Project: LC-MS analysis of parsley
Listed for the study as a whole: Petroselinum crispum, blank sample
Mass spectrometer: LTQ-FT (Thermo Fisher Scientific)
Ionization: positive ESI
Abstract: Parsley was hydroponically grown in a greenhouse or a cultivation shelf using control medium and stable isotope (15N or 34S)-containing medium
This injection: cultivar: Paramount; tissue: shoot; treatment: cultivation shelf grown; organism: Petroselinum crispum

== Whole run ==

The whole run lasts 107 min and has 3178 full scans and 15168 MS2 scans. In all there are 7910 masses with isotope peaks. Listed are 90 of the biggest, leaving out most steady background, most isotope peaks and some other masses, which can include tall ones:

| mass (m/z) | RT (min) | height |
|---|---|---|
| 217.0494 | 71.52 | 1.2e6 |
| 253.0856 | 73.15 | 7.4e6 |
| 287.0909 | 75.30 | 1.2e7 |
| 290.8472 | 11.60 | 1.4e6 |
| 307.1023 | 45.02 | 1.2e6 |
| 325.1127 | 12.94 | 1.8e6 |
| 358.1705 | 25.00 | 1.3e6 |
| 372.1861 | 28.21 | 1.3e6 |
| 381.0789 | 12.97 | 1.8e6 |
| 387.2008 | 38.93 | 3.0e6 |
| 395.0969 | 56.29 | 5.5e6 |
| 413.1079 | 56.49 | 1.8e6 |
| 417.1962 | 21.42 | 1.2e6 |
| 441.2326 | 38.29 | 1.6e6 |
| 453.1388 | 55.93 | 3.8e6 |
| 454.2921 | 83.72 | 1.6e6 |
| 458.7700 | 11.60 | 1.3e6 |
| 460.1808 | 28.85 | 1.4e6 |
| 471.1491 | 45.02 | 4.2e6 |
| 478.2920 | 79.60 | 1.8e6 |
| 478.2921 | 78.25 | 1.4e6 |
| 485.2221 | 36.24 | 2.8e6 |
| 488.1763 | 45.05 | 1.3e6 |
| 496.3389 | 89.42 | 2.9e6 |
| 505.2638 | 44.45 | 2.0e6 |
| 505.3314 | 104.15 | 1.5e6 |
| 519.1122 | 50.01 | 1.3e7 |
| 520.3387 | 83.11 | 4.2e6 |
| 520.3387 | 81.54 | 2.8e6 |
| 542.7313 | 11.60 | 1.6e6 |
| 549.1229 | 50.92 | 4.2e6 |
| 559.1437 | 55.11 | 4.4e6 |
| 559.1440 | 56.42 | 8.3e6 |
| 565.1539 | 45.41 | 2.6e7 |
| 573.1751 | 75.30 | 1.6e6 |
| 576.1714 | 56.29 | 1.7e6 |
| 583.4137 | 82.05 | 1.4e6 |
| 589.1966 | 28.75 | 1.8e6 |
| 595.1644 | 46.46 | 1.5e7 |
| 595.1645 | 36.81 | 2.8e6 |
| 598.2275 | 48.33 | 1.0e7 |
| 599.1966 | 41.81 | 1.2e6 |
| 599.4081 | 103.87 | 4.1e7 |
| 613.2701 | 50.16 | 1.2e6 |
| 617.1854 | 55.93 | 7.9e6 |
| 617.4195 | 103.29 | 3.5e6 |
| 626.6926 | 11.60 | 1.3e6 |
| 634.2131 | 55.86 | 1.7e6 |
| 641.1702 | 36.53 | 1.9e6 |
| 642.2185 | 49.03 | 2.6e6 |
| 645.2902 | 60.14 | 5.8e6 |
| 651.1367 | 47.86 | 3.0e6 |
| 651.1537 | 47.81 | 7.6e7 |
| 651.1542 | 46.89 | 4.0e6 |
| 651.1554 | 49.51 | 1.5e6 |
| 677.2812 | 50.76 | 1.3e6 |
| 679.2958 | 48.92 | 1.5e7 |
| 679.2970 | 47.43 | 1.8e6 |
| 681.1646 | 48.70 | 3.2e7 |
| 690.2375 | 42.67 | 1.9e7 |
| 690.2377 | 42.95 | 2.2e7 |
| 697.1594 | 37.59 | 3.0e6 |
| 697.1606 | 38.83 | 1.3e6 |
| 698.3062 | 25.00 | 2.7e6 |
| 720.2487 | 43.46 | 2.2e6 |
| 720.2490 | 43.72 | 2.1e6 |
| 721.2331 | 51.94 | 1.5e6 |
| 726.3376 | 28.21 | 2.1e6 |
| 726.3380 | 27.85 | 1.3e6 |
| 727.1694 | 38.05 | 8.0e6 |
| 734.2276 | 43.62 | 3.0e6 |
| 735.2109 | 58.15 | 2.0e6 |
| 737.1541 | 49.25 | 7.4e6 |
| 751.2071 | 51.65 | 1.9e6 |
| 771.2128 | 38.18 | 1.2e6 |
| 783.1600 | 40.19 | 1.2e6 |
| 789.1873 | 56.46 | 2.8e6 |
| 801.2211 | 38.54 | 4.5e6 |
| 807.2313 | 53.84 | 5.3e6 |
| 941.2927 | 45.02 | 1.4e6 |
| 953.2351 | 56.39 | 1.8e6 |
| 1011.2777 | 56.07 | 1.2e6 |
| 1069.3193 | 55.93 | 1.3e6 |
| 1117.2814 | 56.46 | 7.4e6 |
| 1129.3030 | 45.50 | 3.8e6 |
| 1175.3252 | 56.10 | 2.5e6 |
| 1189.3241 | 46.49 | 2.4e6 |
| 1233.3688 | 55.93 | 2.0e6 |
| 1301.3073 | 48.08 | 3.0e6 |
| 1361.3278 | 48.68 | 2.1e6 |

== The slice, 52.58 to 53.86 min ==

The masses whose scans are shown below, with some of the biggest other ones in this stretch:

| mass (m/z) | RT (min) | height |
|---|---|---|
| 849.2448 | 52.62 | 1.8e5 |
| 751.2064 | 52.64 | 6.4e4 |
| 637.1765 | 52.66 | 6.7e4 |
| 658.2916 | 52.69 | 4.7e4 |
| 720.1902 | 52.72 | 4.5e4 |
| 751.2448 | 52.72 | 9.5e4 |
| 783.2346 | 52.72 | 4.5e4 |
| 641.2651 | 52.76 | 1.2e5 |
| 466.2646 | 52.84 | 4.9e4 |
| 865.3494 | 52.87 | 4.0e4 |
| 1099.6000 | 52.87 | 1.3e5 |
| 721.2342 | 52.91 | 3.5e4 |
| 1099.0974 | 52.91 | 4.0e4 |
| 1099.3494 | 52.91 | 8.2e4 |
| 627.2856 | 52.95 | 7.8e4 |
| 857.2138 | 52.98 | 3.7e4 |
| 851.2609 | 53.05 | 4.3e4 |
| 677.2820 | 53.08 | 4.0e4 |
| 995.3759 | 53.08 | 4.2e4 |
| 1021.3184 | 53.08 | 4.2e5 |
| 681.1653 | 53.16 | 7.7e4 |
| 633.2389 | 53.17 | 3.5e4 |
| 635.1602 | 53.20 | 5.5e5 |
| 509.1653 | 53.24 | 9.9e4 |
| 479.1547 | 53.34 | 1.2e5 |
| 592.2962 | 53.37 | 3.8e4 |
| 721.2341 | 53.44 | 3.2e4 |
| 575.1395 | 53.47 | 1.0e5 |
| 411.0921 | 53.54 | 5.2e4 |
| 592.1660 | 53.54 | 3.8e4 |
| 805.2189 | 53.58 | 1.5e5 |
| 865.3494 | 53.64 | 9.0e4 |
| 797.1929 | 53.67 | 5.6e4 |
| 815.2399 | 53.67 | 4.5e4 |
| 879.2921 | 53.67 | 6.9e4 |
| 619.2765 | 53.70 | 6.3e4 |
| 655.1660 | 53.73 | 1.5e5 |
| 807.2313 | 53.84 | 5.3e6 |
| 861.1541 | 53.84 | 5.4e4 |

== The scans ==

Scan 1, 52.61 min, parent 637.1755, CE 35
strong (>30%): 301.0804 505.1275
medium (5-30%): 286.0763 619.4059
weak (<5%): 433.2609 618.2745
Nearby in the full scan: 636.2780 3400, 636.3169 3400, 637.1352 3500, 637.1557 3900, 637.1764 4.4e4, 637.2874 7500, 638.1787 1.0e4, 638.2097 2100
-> Tentative composition C29H33O16+. A better scan would help confirm this. Much of the strong signal is not assigned to this ion.

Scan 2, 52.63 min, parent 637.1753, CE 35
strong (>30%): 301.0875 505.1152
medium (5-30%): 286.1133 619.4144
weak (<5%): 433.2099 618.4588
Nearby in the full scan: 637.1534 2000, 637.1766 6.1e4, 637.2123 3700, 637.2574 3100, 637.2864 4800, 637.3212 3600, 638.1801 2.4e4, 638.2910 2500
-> Tentative composition C29H33O16+. A better scan would help confirm this.

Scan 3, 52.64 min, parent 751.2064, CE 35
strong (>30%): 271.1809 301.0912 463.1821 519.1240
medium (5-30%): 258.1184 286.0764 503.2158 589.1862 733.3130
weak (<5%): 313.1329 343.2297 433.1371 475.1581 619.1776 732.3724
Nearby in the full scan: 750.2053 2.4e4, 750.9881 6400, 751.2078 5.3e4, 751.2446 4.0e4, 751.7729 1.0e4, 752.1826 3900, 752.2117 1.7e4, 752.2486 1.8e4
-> Formula candidates: C28H40N4O18P+ 0.17. The spectrum may be mixed.

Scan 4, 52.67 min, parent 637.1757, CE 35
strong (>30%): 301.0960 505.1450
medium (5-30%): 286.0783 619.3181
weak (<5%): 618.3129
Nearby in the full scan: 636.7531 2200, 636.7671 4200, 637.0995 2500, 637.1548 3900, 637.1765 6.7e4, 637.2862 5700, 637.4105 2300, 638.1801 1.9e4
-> Tentative composition C29H33O16+. A better scan would help confirm this. Much of the strong signal is not assigned to this ion.

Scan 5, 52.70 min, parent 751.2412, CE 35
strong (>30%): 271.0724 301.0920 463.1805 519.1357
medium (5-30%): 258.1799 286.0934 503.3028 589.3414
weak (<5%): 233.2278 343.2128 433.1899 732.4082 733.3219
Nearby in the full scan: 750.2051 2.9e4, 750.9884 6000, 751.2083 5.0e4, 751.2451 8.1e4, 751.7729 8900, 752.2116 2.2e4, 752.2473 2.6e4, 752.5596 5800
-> Tentative composition C33H44NaO18+. (p = 0.63).
Peak assignments: 271.0724: C17H12NaO2+ | 301.0920: C13H17O8+ | 519.1357: C21H27O15+

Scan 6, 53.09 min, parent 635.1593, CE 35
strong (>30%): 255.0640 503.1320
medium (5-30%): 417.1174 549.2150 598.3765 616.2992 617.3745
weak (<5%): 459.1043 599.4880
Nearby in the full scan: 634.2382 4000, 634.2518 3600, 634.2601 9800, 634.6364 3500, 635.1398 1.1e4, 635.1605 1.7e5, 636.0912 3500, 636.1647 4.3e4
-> Formula candidates: C27H32NaO16+ 0.15.

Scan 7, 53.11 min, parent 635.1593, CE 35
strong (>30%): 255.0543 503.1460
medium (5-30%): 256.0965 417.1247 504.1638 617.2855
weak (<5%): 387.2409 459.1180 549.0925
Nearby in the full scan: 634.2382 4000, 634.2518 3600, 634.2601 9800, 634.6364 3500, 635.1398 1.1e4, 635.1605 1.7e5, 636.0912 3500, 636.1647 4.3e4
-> Formula candidates: C23H32N4O15P+ 0.09.

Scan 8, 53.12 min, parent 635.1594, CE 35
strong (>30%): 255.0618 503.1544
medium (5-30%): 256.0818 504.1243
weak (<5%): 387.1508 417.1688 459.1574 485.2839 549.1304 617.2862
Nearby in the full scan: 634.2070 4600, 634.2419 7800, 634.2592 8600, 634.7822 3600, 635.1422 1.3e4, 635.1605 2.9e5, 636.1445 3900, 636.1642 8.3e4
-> Formula candidates: C23H32N4O15P+ 0.16.

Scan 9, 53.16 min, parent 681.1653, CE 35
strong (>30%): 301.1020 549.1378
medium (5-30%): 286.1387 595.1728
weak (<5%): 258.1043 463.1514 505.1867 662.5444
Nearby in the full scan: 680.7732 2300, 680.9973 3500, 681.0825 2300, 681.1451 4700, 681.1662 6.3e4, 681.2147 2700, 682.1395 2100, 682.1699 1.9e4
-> Formula candidates: C24H34N4O17P+ 0.10.

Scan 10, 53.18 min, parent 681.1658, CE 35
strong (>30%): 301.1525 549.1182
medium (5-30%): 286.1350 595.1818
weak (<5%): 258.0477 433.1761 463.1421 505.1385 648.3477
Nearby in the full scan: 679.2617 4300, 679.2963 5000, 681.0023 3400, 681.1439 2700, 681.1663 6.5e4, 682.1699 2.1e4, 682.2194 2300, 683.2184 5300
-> Formula candidates: C22H39N2O18P2+ 0.10.

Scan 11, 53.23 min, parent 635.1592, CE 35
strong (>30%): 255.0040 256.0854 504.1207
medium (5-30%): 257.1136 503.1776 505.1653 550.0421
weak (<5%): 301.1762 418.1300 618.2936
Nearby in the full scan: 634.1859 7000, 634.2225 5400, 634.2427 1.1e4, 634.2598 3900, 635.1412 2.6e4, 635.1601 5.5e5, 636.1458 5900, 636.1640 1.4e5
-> Formula candidates: C24H31N2O18+ 0.17.

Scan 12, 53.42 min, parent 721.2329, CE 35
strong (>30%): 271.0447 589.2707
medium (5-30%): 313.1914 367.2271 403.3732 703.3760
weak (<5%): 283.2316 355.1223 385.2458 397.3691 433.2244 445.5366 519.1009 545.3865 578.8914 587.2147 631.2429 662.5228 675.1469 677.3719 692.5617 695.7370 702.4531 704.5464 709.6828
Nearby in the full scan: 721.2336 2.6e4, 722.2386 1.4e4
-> Tentative composition C32H42NaO17+. A better scan would help confirm this. Much of the strong signal is not assigned to this ion.

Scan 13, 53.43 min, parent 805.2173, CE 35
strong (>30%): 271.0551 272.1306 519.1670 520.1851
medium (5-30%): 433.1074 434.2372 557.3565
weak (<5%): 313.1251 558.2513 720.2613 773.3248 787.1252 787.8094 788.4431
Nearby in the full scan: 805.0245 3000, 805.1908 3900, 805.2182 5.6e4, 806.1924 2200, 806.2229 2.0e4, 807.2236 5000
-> Tentative composition C35H42NaO20+. (p = 0.57).
Peak assignments: 313.1251: C13H22NaO7+ | 433.1074: C28H17O5+
Structure candidates for C35H42O20 [M+Na]+, most likely first: CC(=O)OC1C(C)OC(OCC2OC(Oc3c(-c4ccc(O)cc4)oc4cc(O)cc(O)c4c3=O)C(O)C(O)C2O)C(O)C1OC1OC(C)C(O)C(O)C1O: 13% | CC(=O)OC1C(O)C(OCC2OC(Oc3c(-c4ccc(O)cc4)oc4cc(O)cc(O)c4c3=O)C(O)C(O)C2O)OC(C)C1OC1OC(C)C(O)C(O)C1O: 4% | CC(=O)OC1C(C)OC(OC2C(Oc3c(-c4ccc(O)cc4)oc4cc(O)cc(O)c4c3=O)OC(COC3OC(C)C(O)C(O)C3O)C(O)C2O)C(O)C1O: 3% | not listed: 80%

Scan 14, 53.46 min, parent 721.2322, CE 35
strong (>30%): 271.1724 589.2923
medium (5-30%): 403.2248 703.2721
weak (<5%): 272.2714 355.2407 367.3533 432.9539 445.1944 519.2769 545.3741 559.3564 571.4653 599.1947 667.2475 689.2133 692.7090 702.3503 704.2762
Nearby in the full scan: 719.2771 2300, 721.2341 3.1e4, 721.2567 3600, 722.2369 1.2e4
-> Tentative composition C32H42NaO17+. A better scan would help confirm this. Much of the strong signal is not assigned to this ion.

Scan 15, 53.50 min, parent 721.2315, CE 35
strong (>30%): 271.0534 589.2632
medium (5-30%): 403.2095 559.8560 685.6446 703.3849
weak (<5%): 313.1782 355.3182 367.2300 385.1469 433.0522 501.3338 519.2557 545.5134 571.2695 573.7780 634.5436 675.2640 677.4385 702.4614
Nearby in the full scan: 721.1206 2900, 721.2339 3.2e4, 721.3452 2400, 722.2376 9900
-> Tentative composition C32H42NaO17+. (p = 0.79).
Peak assignments: 403.2095: C21H32NaO6+

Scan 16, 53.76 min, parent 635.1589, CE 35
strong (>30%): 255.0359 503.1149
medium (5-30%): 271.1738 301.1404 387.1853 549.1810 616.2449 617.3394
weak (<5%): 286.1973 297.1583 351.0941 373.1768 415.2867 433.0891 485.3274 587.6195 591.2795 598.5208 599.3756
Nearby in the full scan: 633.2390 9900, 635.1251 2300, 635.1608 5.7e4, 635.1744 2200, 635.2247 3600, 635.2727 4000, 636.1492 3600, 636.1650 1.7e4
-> Tentative composition C27H32NaO16+. (p = 0.78).
Peak assignments: 255.0359: C7H11O10+ | 301.1404: C16H22NaO4+ | 373.1768: C23H26NaO3+ | 503.1149: C22H24NaO12+

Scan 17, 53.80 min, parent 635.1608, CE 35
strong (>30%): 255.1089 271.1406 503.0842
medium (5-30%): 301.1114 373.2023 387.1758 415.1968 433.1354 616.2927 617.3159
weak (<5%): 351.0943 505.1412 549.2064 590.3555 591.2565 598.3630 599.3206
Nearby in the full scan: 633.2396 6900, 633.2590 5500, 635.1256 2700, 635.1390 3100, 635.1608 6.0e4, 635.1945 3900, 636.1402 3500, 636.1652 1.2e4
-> Tentative composition C27H32NaO16+. A better scan would help confirm this.

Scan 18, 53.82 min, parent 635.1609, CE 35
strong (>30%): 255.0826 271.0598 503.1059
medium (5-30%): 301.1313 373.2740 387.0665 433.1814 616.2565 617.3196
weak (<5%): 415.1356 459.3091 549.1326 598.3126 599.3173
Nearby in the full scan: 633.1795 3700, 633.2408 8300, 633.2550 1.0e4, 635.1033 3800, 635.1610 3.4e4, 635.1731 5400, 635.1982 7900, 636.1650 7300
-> Tentative composition C27H32NaO16+. A better scan would help confirm this.

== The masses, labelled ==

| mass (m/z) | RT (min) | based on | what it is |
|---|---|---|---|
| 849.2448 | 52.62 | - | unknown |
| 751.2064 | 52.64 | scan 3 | unknown |
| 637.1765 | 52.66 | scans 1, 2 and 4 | tentatively C29H33O16+ (the spectrum may be mixed) |
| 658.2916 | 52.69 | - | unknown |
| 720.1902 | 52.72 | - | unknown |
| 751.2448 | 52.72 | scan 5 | tentatively C33H44NaO18+ |
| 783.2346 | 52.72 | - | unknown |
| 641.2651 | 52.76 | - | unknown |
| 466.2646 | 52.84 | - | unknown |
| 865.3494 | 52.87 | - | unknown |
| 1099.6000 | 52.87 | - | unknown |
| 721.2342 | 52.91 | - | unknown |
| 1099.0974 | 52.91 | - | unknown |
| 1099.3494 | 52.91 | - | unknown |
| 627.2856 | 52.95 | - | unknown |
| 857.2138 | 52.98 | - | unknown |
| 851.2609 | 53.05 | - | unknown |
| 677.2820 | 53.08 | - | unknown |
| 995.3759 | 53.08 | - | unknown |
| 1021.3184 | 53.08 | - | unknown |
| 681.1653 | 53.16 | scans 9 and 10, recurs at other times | unknown (perhaps background, or a peak's tail) |
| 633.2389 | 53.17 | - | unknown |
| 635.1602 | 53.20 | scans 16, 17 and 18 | tentatively C27H32NaO16+ |
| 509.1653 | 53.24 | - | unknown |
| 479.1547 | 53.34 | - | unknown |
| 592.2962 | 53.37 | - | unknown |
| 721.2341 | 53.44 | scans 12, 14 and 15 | tentatively C32H42NaO17+ (the spectrum may be mixed) |
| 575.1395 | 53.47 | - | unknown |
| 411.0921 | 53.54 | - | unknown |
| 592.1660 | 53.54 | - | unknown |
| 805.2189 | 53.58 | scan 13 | tentatively C35H42NaO20+ |
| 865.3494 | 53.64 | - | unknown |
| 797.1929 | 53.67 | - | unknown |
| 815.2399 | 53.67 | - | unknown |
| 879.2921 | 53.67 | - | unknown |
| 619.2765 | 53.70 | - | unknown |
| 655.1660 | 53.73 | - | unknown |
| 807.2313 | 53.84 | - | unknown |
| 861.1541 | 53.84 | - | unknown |